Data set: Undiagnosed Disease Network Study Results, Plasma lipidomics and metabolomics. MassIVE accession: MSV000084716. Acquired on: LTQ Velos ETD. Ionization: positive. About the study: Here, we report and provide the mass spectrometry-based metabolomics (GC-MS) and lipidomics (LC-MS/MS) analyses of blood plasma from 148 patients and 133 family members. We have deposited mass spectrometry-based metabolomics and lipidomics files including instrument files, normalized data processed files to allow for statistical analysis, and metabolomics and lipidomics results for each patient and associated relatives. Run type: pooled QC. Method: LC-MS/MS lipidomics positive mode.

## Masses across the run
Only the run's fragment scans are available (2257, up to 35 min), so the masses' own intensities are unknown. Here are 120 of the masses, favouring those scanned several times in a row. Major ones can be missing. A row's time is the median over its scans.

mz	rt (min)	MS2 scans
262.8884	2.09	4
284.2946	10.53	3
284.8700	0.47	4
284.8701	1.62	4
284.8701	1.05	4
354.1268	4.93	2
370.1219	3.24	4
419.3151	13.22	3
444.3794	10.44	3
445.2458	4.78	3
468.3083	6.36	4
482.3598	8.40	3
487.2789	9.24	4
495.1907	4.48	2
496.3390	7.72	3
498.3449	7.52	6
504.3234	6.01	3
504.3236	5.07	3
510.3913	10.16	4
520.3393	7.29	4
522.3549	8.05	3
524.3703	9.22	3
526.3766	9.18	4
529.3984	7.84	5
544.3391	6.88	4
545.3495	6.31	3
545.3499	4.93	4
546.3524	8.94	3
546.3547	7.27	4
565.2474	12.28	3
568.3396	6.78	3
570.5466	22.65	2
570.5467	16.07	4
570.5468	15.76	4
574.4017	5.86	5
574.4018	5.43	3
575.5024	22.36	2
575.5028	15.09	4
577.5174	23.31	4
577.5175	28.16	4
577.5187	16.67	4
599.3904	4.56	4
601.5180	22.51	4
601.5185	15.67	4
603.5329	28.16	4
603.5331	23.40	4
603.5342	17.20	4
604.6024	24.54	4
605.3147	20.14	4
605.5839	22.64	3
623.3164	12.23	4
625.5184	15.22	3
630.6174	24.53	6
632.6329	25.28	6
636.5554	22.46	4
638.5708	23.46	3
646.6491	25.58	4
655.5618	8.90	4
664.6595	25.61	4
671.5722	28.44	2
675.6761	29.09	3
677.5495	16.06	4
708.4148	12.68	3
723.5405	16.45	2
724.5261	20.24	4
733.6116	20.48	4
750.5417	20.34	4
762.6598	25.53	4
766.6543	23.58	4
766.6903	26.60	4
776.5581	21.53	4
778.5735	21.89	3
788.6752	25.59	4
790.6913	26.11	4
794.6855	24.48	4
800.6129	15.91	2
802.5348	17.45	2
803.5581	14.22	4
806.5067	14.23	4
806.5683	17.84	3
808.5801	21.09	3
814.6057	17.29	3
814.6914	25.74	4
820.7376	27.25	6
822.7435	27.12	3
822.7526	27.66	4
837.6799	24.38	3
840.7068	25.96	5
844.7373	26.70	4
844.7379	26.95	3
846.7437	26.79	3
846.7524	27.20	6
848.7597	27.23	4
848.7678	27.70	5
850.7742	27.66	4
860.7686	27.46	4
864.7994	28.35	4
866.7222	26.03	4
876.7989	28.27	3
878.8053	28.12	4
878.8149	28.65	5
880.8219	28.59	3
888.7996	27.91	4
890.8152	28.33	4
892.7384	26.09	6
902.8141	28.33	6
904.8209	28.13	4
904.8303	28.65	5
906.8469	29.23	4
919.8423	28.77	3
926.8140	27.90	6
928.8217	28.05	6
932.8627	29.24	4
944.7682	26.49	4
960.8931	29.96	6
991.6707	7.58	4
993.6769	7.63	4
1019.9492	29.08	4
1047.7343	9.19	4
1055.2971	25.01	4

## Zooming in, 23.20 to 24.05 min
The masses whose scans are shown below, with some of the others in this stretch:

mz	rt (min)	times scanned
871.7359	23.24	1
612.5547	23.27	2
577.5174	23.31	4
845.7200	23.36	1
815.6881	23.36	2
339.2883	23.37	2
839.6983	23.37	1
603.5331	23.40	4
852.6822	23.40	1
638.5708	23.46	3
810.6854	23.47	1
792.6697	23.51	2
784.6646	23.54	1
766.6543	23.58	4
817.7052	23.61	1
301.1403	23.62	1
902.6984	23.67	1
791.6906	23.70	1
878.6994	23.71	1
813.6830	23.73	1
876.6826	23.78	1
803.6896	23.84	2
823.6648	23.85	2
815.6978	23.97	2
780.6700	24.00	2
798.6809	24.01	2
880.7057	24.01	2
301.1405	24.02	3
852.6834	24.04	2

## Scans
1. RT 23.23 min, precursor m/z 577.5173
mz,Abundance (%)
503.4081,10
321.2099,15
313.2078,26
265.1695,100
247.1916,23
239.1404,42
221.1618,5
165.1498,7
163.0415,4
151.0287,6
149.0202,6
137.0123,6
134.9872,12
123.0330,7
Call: The ion is C37H69O4+. This scan alone may not settle the call. Much of the strong signal is not assigned to this ion.

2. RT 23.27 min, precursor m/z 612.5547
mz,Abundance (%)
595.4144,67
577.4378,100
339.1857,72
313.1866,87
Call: Tentative composition C37H74NO5+. Much of the strong signal is not assigned to this ion.

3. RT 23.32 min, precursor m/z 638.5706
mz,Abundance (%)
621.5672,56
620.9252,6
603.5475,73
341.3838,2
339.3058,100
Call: Tentative composition C39H76NO5+. Confidence 0.79. Likely class: Glycerolipids. This scan alone may not settle the call.
Assigned peaks:
339.3058: C25H39+

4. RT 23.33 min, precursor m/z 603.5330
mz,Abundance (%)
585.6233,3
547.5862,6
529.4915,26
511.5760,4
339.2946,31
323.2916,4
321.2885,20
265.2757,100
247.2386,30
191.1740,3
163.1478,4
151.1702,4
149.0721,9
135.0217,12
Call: Tentative composition C39H71O4+. Much of the strong signal is not assigned to this ion.

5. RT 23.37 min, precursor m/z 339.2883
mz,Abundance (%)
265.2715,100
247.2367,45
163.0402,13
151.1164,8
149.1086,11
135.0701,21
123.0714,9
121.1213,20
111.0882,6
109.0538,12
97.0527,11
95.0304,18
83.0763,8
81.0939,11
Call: The ion is C21H39O3+. This scan alone may not settle the call. Much of the strong signal is not assigned to this ion.

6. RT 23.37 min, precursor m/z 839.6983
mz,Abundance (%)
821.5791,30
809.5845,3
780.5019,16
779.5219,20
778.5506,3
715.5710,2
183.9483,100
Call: The ion is C49H96N2O6P+. This scan alone may not settle the call. Much of the strong signal is not assigned to this ion.

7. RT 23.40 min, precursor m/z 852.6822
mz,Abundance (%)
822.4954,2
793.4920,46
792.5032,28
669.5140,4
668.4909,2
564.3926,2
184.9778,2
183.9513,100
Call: Tentative composition C50H95NO7P+. This scan alone may not settle the call. Much of the strong signal is not assigned to this ion.

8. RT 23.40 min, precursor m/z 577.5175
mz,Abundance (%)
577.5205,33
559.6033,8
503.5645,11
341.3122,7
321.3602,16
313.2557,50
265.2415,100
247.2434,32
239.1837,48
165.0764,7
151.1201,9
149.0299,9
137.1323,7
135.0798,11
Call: Tentative composition C37H69O4+. This scan alone may not settle the call. Much of the strong signal is not assigned to this ion.

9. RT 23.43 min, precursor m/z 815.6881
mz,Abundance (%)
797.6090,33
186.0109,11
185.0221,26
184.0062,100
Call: Tentative composition C47H94N2O6P+. What was isolated is the M+2 isotope of that ion.

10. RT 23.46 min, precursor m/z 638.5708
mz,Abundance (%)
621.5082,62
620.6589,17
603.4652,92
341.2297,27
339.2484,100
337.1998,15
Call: The ion is C39H76NO5+. This scan alone may not settle the call. Much of the strong signal is not assigned to this ion.

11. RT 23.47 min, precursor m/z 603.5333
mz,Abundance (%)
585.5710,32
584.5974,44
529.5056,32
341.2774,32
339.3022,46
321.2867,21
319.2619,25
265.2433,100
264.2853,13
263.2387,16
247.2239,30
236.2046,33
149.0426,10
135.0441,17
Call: Tentative composition C39H71O4+. This scan alone may not settle the call. Much of the strong signal is not assigned to this ion.

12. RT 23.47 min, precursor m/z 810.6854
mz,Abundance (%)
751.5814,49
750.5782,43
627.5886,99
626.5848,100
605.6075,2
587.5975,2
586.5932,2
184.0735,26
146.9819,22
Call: Tentative composition C48H92NO8+.

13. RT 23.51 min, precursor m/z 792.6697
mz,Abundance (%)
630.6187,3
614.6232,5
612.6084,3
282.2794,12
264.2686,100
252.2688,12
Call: Likely the lipid HexCer 42:2;O2 (C48H91NO8, [M+H-H2O]+). Confidence 0.82.
Assigned peaks:
252.2688: C17H34N+
264.2686: C18H34N+
282.2794: C18H36NO+
614.6232: C42H80NO+ (loss of C6H10O6)

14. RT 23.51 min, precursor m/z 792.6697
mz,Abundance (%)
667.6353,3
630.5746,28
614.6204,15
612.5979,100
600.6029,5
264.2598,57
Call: Tentative composition C48H90NO7+. This scan alone may not settle the call.

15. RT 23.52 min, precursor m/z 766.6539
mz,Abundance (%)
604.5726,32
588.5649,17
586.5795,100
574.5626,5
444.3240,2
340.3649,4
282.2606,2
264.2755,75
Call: Ion C46H88NO7+, likely [M+H-H2O]+ of C46H89NO8; structure open. This scan alone may not settle the call. Confidence 0.92.
Assigned peaks:
586.5795: C36H76NO4+ (loss of C10H12O3)
588.5649: C43H72+•

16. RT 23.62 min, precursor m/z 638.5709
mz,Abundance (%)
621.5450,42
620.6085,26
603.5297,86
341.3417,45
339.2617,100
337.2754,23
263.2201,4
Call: Tentative composition C39H76NO5+. This scan alone may not settle the call.

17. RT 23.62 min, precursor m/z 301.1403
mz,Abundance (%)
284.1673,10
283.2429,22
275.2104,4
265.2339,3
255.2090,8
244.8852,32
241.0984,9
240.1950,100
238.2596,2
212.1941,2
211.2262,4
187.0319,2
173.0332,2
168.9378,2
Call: The ion is C16H22NaO4+. Another ion of the same compound would help confirm this. Much of the strong signal is not assigned to this ion.

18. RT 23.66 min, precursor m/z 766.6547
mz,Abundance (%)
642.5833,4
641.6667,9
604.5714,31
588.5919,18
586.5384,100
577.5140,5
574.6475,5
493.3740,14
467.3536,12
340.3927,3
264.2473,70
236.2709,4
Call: The ion is C46H88NO7+. This scan alone may not settle the call.

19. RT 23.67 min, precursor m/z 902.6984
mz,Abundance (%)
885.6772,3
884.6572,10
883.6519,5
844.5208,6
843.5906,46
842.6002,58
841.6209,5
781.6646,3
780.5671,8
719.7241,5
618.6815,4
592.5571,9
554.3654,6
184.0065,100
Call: Tentative composition C54H97NO7P+. This scan alone may not settle the call.

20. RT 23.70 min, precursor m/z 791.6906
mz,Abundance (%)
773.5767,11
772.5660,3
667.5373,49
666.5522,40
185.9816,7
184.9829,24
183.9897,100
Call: Tentative composition C45H94N2O6P+. What was isolated is the M+2 isotope of that ion.

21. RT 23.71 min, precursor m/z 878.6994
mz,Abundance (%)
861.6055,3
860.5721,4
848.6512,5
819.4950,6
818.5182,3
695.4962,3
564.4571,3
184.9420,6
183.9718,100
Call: The ion is C52H97NO7P+. This scan alone may not settle the call. Much of the strong signal is not assigned to this ion.

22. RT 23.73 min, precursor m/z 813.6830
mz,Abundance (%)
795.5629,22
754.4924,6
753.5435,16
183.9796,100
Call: Tentative composition C47H94N2O6P+. Confidence 0.69.

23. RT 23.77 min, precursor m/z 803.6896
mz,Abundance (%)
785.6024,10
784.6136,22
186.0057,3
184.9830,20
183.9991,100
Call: Tentative composition C46H94N2O6P+. What was isolated is the M+2 isotope of that ion.

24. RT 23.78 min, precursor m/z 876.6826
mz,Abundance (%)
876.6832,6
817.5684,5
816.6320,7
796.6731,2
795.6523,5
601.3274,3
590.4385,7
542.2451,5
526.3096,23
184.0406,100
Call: Tentative composition C52H95NO7P+. This scan alone may not settle the call.

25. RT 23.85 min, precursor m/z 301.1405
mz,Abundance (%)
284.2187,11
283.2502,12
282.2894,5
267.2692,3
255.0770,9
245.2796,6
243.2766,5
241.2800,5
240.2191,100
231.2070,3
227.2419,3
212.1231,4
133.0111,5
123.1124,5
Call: The ion is C16H22NaO4+. Another ion of the same compound would help confirm this. Much of the strong signal is not assigned to this ion.

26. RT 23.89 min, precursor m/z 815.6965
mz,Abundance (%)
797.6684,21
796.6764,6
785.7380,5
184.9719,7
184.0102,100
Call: Tentative composition C47H96N2O6P+. This scan alone may not settle the call.

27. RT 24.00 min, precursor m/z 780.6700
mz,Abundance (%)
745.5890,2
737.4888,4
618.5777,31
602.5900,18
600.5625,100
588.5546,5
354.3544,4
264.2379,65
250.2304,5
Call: The ion is C47H90NO7+. This scan alone may not settle the call.

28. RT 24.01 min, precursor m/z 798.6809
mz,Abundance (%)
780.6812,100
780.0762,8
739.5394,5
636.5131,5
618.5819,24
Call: Tentative composition C47H92NO8+.

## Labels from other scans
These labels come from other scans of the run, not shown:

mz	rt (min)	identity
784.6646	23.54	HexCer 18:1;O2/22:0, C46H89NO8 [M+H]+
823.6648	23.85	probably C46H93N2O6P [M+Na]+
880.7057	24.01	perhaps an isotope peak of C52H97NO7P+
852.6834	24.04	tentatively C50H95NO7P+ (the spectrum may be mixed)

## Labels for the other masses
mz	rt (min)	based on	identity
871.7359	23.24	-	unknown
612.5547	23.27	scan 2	tentatively C37H74NO5+ (the spectrum may be mixed)
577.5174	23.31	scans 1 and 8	probably C37H69O4+ (the spectrum may be mixed)
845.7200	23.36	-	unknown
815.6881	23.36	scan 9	perhaps an isotope peak of C47H94N2O6P+
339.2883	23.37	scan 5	probably C21H39O3+ (the spectrum may be mixed)
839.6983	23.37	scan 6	probably C49H96N2O6P+ (the spectrum may be mixed)
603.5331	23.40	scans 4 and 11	tentatively C39H71O4+ (the spectrum may be mixed)
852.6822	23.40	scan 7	tentatively C50H95NO7P+ (the spectrum may be mixed)
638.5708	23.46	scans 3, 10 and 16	tentatively C39H76NO5+
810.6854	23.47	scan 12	tentatively C48H92NO8+
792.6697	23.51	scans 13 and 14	likely HexCer 42:2;O2, C48H91NO8 [M+H-H2O]+
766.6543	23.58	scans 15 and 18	probably C46H89NO8 [M+H-H2O]+
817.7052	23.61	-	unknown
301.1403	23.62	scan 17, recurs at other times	probably C16H22NaO4+ (the spectrum may be mixed) (perhaps background, or a peak's tail)
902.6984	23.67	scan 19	tentatively C54H97NO7P+
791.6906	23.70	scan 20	perhaps an isotope peak of C45H94N2O6P+
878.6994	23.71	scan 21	probably C52H97NO7P+ (the spectrum may be mixed)
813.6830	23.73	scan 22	tentatively C47H94N2O6P+
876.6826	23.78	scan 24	tentatively C52H95NO7P+
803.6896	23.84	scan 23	perhaps an isotope peak of C46H94N2O6P+
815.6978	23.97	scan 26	tentatively C47H96N2O6P+
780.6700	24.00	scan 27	probably C47H90NO7+
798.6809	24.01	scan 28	tentatively C47H92NO8+
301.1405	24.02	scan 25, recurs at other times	probably C16H22NaO4+ (the spectrum may be mixed) (perhaps background, or a peak's tail)